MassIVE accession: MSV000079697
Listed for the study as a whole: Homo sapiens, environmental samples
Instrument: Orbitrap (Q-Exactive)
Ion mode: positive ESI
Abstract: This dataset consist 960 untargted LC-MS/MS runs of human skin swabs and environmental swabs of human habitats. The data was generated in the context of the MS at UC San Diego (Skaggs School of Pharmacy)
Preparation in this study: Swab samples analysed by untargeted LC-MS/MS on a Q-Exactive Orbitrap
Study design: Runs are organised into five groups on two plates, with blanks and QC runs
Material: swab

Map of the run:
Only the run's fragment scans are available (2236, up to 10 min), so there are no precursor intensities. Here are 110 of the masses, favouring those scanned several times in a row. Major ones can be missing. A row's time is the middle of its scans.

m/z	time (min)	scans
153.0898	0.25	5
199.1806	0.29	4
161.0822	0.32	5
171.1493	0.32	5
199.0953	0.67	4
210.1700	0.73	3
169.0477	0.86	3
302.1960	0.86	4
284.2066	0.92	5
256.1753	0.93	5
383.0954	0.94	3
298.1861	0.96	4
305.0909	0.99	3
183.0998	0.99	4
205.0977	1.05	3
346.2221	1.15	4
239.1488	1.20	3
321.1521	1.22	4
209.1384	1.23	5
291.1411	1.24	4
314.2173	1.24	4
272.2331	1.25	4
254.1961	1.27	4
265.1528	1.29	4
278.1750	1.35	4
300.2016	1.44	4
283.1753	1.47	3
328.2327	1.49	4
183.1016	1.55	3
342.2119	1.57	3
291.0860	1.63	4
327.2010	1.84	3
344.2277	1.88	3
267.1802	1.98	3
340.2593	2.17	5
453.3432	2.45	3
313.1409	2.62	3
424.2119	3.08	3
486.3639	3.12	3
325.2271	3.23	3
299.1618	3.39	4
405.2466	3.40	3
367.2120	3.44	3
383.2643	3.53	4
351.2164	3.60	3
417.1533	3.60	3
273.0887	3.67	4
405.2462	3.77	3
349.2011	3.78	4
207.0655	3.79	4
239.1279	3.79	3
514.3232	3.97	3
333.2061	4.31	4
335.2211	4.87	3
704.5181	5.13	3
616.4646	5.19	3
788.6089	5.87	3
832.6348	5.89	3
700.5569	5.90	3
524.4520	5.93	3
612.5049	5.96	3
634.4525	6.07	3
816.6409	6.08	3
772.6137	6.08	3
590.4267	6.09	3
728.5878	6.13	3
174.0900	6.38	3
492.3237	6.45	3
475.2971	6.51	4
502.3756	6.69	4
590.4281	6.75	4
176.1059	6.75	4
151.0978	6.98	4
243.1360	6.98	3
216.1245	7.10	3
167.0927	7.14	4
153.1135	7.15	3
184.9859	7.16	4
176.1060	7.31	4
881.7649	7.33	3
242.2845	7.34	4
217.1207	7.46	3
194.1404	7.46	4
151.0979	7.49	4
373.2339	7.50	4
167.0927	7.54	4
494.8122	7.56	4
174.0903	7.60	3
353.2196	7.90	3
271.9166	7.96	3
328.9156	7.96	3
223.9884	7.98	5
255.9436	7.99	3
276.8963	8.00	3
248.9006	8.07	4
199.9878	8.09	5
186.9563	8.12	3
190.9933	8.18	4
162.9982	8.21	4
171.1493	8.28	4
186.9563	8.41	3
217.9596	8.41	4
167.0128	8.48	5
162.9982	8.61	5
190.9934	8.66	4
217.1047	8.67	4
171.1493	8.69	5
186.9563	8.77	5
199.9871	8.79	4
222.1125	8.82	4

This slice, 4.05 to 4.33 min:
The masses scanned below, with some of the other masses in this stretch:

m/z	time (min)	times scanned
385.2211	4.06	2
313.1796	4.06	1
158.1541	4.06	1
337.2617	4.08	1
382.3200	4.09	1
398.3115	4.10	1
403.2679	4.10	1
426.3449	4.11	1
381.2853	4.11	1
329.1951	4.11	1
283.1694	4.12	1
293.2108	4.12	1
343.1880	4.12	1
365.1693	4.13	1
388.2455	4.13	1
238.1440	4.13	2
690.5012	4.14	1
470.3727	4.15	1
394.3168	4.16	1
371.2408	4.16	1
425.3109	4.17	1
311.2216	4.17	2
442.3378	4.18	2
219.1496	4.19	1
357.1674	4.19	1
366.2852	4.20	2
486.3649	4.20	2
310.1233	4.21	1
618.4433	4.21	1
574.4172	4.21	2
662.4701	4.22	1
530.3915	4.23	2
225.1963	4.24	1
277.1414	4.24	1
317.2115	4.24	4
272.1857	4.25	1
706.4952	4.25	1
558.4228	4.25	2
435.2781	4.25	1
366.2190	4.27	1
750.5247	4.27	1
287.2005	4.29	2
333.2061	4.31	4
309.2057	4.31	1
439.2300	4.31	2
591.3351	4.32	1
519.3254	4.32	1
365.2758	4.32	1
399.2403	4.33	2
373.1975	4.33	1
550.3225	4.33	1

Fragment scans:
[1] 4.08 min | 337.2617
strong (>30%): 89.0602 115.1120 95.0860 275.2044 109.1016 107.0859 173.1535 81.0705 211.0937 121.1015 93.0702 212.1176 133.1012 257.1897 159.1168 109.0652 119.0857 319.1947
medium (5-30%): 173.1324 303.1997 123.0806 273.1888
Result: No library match. Formula: undetermined. Fragments with one fitting formula: 173.1324 C13H17+, 159.1168 C12H15+, 123.0806 C8H11O+, 121.1015 C9H13+, 119.0857 C9H11+, 115.1120 C7H15O+, 109.1016 C8H13+, 109.0652 C7H9O+, 107.0859 C8H11+, 95.0860 C7H11+, 93.0702 C7H9+, 89.0602 C4H9O2+, 81.0705 C6H9+.

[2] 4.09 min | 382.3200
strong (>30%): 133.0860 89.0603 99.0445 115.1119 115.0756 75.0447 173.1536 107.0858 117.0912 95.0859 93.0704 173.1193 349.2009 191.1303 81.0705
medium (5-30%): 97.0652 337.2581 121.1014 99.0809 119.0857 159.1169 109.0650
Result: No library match. Formula: undetermined. Fragments with one fitting formula: 159.1169 C12H15+, 121.1014 C9H13+, 119.0857 C9H11+, 117.0912 C6H13O2+, 115.1119 C7H15O+, 115.0756 C6H11O2+, 109.0650 C7H9O+, 107.0858 C8H11+, 99.0809 C6H11O+, 99.0445 C5H7O2+, 97.0652 C6H9O+, 95.0859 C7H11+, 93.0704 C7H9+, 89.0603 C4H9O2+, 81.0705 C6H9+, 75.0447 C3H7O2+.

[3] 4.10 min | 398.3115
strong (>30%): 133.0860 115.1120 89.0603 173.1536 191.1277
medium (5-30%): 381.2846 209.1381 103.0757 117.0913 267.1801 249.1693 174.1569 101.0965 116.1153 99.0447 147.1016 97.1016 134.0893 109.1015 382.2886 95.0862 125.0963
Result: C19H44NO7+; most likely C19H40O7 as [M+NH4]+. No structure assigned. Estimated probability 0.98. Likely class: Organooxygen compounds.
Peak assignments: 381.2846 C19H41O7+ (NH3 lost); 267.1801 C12H27O6+; 209.1381 C9H21O5+; 191.1277 C9H19O4+; 173.1536 C10H21O2+; 147.1016 C7H15O3+; 125.0963 C8H13O+; 117.0913 C6H13O2+; 115.1120 C7H15O+; 109.1015 C8H13+; 103.0757 C5H11O2+; 101.0965 C6H13O+; 99.0447 C5H7O2+; 97.1016 C7H13+; 95.0862 C7H11+; 89.0603 C4H9O2+
Candidates for C19H40O7 [M+NH4]+, with the chance of each: 0.12 CCCCOCC(C)OCC(C)OCC(C)OCCOCCOCCO (in silico); 0.88 none of these

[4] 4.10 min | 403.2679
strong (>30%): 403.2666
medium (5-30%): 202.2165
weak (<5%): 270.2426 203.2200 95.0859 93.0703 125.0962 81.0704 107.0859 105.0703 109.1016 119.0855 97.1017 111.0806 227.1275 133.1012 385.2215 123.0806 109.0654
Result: Elutes with scan 3, and the two masses fit one molecule, C19H40O7, as [M+NH4]+ there and [M+Na]+ here. That would make the ion C19H40NaO7+.

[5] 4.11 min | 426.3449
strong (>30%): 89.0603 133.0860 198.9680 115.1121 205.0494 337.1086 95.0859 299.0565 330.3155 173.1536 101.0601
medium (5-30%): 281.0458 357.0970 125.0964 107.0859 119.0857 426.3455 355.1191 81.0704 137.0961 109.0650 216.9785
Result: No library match. Formula: undetermined. Fragments with one fitting formula: 137.0961 C9H13O+, 125.0964 C8H13O+, 119.0857 C9H11+, 115.1121 C7H15O+, 109.0650 C7H9O+, 107.0859 C8H11+, 101.0601 C5H9O2+, 95.0859 C7H11+, 89.0603 C4H9O2+, 81.0704 C6H9+.

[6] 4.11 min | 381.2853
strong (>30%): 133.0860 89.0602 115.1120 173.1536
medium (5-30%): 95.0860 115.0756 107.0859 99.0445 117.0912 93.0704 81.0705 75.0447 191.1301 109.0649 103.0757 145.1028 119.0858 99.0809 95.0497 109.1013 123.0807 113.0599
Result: Appears at about the same time as scan 3, and together they fit one molecule, C19H40O7, as [M+NH4]+ there and [M+H]+ here. The ion is then C19H41O7+.
Peak assignments: 173.1536 C10H21O2+; 123.0807 C8H11O+; 119.0858 C9H11+; 117.0912 C6H13O2+; 115.1120 C7H15O+; 115.0756 C6H11O2+; 113.0599 C6H9O2+; 109.1013 C8H13+; 109.0649 C7H9O+; 107.0859 C8H11+; 103.0757 C5H11O2+; 99.0809 C6H11O+; 99.0445 C5H7O2+; 95.0860 C7H11+; 95.0497 C6H7O+; 93.0704 C7H9+; 89.0602 C4H9O2+; 81.0705 C6H9+; 75.0447 C3H7O2+

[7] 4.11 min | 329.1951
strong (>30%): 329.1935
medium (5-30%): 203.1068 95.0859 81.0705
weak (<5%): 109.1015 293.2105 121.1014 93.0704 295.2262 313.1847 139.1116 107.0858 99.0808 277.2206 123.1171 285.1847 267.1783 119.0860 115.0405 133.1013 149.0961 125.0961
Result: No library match. Candidate ion formulas, none certain: C17H29O6+ 0.16. Fragments with one fitting formula: 149.0961 C10H13O+, 125.0961 C8H13O+, 123.1171 C9H15+, 121.1014 C9H13+, 119.0860 C9H11+, 109.1015 C8H13+, 107.0858 C8H11+, 99.0808 C6H11O+, 95.0859 C7H11+, 93.0704 C7H9+, 81.0705 C6H9+.

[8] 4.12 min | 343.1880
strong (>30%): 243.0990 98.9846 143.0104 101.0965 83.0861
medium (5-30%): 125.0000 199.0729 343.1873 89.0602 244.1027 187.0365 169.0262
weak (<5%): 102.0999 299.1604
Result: [M+H]+ of C14H31O7P; best candidate, uncertain: bis(2-butoxyethyl) 2-hydroxyethyl phosphate, CCCCOCCOP(=O)(OCCO)OCCOCCCC. Estimated probability 0.63. Likely class: Organic phosphoric acids and derivatives.
Peak assignments: 343.1873 precursor; 243.0990 C8H20O6P+; 199.0729 C6H16O5P+; 187.0365 C4H12O6P+; 169.0262 C4H10O5P+; 143.0104 C2H8O5P+; 125.0000 C2H6O4P+; 101.0965 C6H13O+; 98.9846 H4O4P+; 89.0602 C4H9O2+; 83.0861 C6H11+
Candidates for C14H31O7P [M+H]+, with the chance of each: 0.63 bis(2-butoxyethyl) 2-hydroxyethyl phosphate, CCCCOCCOP(=O)(OCCO)OCCOCCCC; 0.05 CCCCOCCOCCOP(=O)(O)OCCOCCCC (in silico); 0.32 none of these

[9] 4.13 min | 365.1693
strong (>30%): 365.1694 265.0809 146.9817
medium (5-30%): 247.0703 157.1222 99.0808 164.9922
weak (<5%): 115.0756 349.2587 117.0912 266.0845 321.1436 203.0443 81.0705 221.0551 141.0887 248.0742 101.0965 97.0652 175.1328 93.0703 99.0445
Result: Elutes with scan 8, and together they fit one molecule, C14H31O7P, as [M+H]+ there and [M+Na]+ here. So this ion is probably C14H31NaO7P+.
Peak assignments: 365.1694 precursor; 321.1436 C12H27NaO6P+ (C2H4O lost); 265.0809 C8H19NaO6P+; 247.0703 C8H17NaO5P+; 221.0551 C6H15NaO5P+; 203.0443 C6H13NaO4P+; 175.1328 C9H19O3+; 164.9922 C2H7NaO5P+; 157.1222 C9H17O2+; 146.9817 C2H5NaO4P+; 141.0887 C6H14NaO2+; 117.0912 C6H13O2+; 115.0756 C6H11O2+; 101.0965 C6H13O+; 99.0808 C6H11O+; 99.0445 C5H7O2+; 97.0652 C6H9O+; 93.0703 C7H9+; 81.0705 C6H9+
Candidates for C14H31O7P [M+Na]+, with the chance of each: 0.49 bis(2-butoxyethyl) 2-hydroxyethyl phosphate, CCCCOCCOP(=O)(OCCO)OCCOCCCC; 0.51 none of these

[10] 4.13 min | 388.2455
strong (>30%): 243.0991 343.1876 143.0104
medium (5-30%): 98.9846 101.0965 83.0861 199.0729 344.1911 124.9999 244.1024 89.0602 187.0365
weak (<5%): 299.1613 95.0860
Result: C16H39NO7P+; most likely C16H35O7P as [M+NH4]+. No structure assigned. Estimated probability 0.83. Likely class: Organic phosphoric acids and derivatives.
Peak assignments: 343.1876 C14H32O7P+ (C2H7N lost); 299.1613 C12H28O6P+ (C4H11NO lost); 243.0991 C8H20O6P+; 199.0729 C6H16O5P+; 187.0365 C4H12O6P+; 143.0104 C2H8O5P+; 124.9999 C2H6O4P+; 101.0965 C6H13O+; 98.9846 H4O4P+; 95.0860 C7H11+; 89.0602 C4H9O2+; 83.0861 C6H11+
Candidates for C16H35O7P [M+NH4]+, with the chance of each: 0.10 CCCCOCCOP(=O)(OCCOCC)OCCOCCCC (in silico); 0.90 none of these

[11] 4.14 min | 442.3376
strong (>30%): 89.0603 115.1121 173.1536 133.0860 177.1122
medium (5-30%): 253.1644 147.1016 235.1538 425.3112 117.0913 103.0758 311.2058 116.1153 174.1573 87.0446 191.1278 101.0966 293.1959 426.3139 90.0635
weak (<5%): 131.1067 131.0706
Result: C21H48NO8+; most likely C21H44O8 as [M+NH4]+. No structure assigned. Estimated probability 0.99.
Peak assignments: 425.3112 C21H45O8+ (NH3 lost); 311.2058 C14H31O7+; 253.1644 C11H25O6+; 235.1538 C11H23O5+; 191.1278 C9H19O4+; 177.1122 C8H17O4+; 173.1536 C10H21O2+; 147.1016 C7H15O3+; 131.1067 C7H15O2+; 131.0706 C6H11O3+; 117.0913 C6H13O2+; 115.1121 C7H15O+; 103.0758 C5H11O2+; 101.0966 C6H13O+; 89.0603 C4H9O2+; 87.0446 C4H7O2+
Candidates for C21H44O8 [M+NH4]+, with the chance of each: 0.15 CCCCOCC(C)OCC(C)OCC(C)OCCOCCOCCOCCO (in silico); 0.85 none of these

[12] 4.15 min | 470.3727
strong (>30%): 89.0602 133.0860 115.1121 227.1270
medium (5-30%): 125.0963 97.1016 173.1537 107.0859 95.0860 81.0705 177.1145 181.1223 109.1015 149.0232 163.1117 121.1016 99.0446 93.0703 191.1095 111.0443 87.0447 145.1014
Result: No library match. Formula: undetermined. Fragments with one fitting formula: 173.1537 C10H21O2+, 163.1117 C11H15O+, 145.1014 C11H13+, 125.0963 C8H13O+, 121.1016 C9H13+, 115.1121 C7H15O+, 111.0443 C6H7O2+, 109.1015 C8H13+, 107.0859 C8H11+, 99.0446 C5H7O2+, 97.1016 C7H13+, 95.0860 C7H11+, 93.0703 C7H9+, 89.0602 C4H9O2+, 87.0447 C4H7O2+, 81.0705 C6H9+.

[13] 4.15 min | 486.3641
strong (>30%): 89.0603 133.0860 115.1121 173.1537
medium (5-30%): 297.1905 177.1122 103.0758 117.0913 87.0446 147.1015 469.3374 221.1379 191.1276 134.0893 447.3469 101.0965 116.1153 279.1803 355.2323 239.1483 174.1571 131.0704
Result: C23H52NO9+; most likely C23H48O9 as [M+NH4]+. No structure assigned. Estimated probability 0.93.
Peak assignments: 469.3374 C23H49O9+ (NH3 lost); 355.2323 C16H35O8+; 297.1905 C13H29O7+; 239.1483 C10H23O6+; 221.1379 C10H21O5+; 191.1276 C9H19O4+; 177.1122 C8H17O4+; 173.1537 C10H21O2+; 147.1015 C7H15O3+; 131.0704 C6H11O3+; 117.0913 C6H13O2+; 115.1121 C7H15O+; 103.0758 C5H11O2+; 101.0965 C6H13O+; 89.0603 C4H9O2+; 87.0446 C4H7O2+

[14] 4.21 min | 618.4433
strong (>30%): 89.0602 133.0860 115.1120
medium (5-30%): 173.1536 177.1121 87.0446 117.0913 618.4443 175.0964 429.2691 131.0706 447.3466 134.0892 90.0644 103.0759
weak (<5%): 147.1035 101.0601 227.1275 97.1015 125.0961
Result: Tentative composition C29H64NO12+. The call may need more than this one scan. Estimated probability 0.61.
Peak assignments: 618.4443 precursor; 429.2691 C19H41O10+; 227.1275 C12H19O4+; 177.1121 C8H17O4+; 175.0964 C8H15O4+; 173.1536 C10H21O2+; 131.0706 C6H11O3+; 125.0961 C8H13O+; 117.0913 C6H13O2+; 115.1120 C7H15O+; 103.0759 C5H11O2+; 101.0601 C5H9O2+; 97.1015 C7H13+; 89.0602 C4H9O2+; 87.0446 C4H7O2+

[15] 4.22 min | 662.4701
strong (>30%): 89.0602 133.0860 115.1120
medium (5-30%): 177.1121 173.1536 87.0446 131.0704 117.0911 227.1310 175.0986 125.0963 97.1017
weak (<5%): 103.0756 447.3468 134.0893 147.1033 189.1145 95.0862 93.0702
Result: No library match. Formula: undetermined. Fragments with one fitting formula: 173.1536 C10H21O2+, 131.0704 C6H11O3+, 125.0963 C8H13O+, 117.0911 C6H13O2+, 115.1120 C7H15O+, 97.1017 C7H13+, 89.0602 C4H9O2+, 87.0446 C4H7O2+.

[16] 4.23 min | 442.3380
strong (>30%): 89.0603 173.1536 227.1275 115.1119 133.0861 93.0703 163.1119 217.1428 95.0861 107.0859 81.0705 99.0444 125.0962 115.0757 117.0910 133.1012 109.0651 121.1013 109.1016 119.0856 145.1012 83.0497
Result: Ion formula C21H48NO8+; adduct and structure open. This scan alone may not settle the call. Estimated probability 0.94.
Peak assignments: 227.1275 C12H19O4+; 217.1428 C11H21O4+; 173.1536 C10H21O2+; 163.1119 C11H15O+; 145.1012 C11H13+; 125.0962 C8H13O+; 121.1013 C9H13+; 119.0856 C9H11+; 117.0910 C6H13O2+; 115.1119 C7H15O+; 115.0757 C6H11O2+; 109.1016 C8H13+; 109.0651 C7H9O+; 107.0859 C8H11+; 99.0444 C5H7O2+; 95.0861 C7H11+; 93.0703 C7H9+; 89.0603 C4H9O2+; 83.0497 C5H7O+; 81.0705 C6H9+

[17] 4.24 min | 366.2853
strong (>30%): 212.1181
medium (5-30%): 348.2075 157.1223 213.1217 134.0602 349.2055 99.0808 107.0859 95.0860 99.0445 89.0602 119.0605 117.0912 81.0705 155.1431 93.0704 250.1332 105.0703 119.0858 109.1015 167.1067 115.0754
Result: Tentative composition C18H40NO6+. This scan alone may not settle the call.

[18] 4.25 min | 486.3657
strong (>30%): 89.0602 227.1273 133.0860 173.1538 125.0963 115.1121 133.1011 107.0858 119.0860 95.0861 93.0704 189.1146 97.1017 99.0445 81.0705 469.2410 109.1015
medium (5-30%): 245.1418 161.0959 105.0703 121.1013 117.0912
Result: Tentative composition C23H52NO9+. This scan alone may not settle the call. Estimated probability 0.84.
Peak assignments: 227.1273 C12H19O4+; 189.1146 C12H15NO+•; 173.1538 C10H21O2+; 161.0959 C11H13O+; 125.0963 C8H13O+; 121.1013 C9H13+; 119.0860 C9H11+; 117.0912 C6H13O2+; 115.1121 C7H15O+; 109.1015 C8H13+; 107.0858 C8H11+; 105.0703 C8H9+; 99.0445 C5H7O2+; 97.1017 C7H13+; 95.0861 C7H11+; 93.0704 C7H9+; 89.0602 C4H9O2+; 81.0705 C6H9+

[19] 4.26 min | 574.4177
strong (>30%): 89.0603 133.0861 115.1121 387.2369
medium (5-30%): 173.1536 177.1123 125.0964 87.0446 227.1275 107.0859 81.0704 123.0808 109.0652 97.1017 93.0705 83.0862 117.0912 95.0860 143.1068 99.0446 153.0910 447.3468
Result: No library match. Formula: undetermined. Fragments with one fitting formula: 173.1536 C10H21O2+, 143.1068 C8H15O2+, 125.0964 C8H13O+, 123.0808 C8H11O+, 117.0912 C6H13O2+, 115.1121 C7H15O+, 109.0652 C7H9O+, 107.0859 C8H11+, 99.0446 C5H7O2+, 97.1017 C7H13+, 95.0860 C7H11+, 93.0705 C7H9+, 89.0603 C4H9O2+, 87.0446 C4H7O2+, 83.0862 C6H11+, 81.0704 C6H9+.

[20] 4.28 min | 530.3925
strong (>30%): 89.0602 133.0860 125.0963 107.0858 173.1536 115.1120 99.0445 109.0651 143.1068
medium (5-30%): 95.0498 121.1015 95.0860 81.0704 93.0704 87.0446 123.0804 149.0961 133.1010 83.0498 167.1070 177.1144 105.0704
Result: Tentative composition C25H56NO10+. Estimated probability 0.82.
Peak assignments: 177.1144 C11H15NO+•; 173.1536 C10H21O2+; 167.1070 C10H15O2+; 149.0961 C10H13O+; 143.1068 C8H15O2+; 125.0963 C8H13O+; 123.0804 C8H11O+; 121.1015 C9H13+; 115.1120 C7H15O+; 109.0651 C7H9O+; 107.0858 C8H11+; 105.0704 C8H9+; 99.0445 C5H7O2+; 95.0860 C7H11+; 95.0498 C6H7O+; 93.0704 C7H9+; 89.0602 C4H9O2+; 87.0446 C4H7O2+; 83.0498 C5H7O+; 81.0704 C6H9+

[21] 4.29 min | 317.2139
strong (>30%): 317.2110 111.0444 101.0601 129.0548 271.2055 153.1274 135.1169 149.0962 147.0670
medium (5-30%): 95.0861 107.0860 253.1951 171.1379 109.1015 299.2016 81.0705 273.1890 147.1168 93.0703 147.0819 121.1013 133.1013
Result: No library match. Candidate ion formulas, none certain: C17H33O3S+ 0.84. Under C17H33O3S+: peaks explained: 273.1890 C15H29O2S+, 171.1379 C10H19O2+, 153.1274 C10H17O+, 149.0962 C10H13O+, 147.1168 C11H15+, 135.1169 C10H15+, 129.0548 C6H9O3+, 121.1013 C9H13+, 111.0444 C6H7O2+, 109.1015 C8H13+, 107.0860 C8H11+, 101.0601 C5H9O2+, 95.0861 C7H11+, 93.0703 C7H9+, 81.0705 C6H9+.

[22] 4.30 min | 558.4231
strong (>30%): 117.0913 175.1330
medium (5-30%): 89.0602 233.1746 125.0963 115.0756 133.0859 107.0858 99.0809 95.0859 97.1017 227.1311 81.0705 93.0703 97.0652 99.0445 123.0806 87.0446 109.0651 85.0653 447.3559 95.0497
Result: C27H60NO10+; most likely C27H56O10 as [M+NH4]+. No structure assigned. This scan alone may not settle the call. Estimated probability 0.89.
Peak assignments: 233.1746 C12H25O4+; 175.1330 C9H19O3+; 125.0963 C8H13O+; 123.0806 C8H11O+; 117.0913 C6H13O2+; 115.0756 C6H11O2+; 109.0651 C7H9O+; 107.0858 C8H11+; 99.0809 C6H11O+; 99.0445 C5H7O2+; 97.1017 C7H13+; 97.0652 C6H9O+; 95.0859 C7H11+; 95.0497 C6H7O+; 93.0703 C7H9+; 89.0602 C4H9O2+; 87.0446 C4H7O2+; 85.0653 C5H9O+; 81.0705 C6H9+
Candidates for C27H56O10 [M+NH4]+, with the chance of each: 0.14 PPG (9), CC(O)COC(C)COC(C)COC(C)COC(C)COC(C)COC(C)COC(C)COC(C)CO; 0.86 none of these

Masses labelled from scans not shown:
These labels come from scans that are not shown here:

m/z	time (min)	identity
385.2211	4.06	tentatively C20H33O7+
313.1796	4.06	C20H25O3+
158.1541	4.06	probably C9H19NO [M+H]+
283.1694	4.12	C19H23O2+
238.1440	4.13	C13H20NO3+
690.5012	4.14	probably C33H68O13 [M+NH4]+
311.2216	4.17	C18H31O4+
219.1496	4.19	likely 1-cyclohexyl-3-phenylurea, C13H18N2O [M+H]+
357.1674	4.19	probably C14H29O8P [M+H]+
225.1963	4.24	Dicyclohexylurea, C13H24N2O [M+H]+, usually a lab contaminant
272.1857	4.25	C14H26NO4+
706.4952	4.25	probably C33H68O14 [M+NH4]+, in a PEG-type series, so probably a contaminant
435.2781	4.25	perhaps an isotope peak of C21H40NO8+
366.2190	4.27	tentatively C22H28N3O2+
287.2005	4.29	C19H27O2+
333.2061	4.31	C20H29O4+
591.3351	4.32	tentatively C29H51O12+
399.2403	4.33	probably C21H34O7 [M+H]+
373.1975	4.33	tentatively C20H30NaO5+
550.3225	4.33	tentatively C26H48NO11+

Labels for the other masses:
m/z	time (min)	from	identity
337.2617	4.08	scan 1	unlabelled
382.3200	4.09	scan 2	unlabelled
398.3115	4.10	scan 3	probably C19H40O7 [M+NH4]+, in a PEG-type series, so probably a contaminant
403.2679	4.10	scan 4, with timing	probably [M+Na]+ of the molecule that gives 398.3115 (C19H40O7), in a PEG-type series, so probably a contaminant
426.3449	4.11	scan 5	unlabelled
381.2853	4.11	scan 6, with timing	probably [M+H]+ of the molecule that gives 398.3115 (C19H40O7), in a PEG-type series, so probably a contaminant
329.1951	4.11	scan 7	unlabelled
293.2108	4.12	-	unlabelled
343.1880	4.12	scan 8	tentatively bis(2-butoxyethyl) 2-hydroxyethyl phosphate, C14H31O7P [M+H]+, usually a lab contaminant
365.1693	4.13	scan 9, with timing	probably [M+Na]+ of the molecule that gives 343.1880 (tentatively bis(2-butoxyethyl) 2-hydroxyethyl phosphate), usually a lab contaminant
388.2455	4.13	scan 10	probably C16H35O7P [M+NH4]+
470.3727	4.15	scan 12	unlabelled
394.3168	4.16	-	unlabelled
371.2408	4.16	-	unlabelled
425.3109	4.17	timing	probably [M+H]+ of the molecule that gives 442.3378 (C21H44O8), in a PEG-type series, so probably a contaminant
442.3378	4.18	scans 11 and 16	probably C21H44O8 [M+NH4]+, in a PEG-type series, so probably a contaminant
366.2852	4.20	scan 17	tentatively C18H40NO6+
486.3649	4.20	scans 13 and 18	probably C23H48O9 [M+NH4]+, in a PEG-type series, so probably a contaminant
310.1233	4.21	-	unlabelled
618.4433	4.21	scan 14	tentatively C29H64NO12+, in a PEG-type series, so probably a contaminant
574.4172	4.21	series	likely an ethoxylated polymer, one of a series with steps of C2H4O
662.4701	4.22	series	likely an ethoxylated polymer, one of a series with steps of C2H4O
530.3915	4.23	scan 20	tentatively C25H56NO10+, in a PEG-type series, so probably a contaminant
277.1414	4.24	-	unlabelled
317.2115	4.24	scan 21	unlabelled
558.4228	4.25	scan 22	probably C27H56O10 [M+NH4]+
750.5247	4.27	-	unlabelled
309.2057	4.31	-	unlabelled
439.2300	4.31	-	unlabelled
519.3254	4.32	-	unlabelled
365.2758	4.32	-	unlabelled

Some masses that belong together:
- At 4.10 min, 3 masses probably come from one molecule, C19H40O7, in a PEG-type series, so probably a contaminant: 398.3115 [M+NH4]+, 381.2853 [M+H]+ and 403.2679 [M+Na]+.
- At 4.12 min, 2 masses probably come from one molecule, tentatively bis(2-butoxyethyl) 2-hydroxyethyl phosphate (C14H31O7P), usually a lab contaminant: 343.1880 [M+H]+ and 365.1693 [M+Na]+.
- At 4.18 min, 2 masses probably come from one molecule, C21H44O8, in a PEG-type series, so probably a contaminant: 442.3378 [M+NH4]+ and 425.3109 [M+H]+.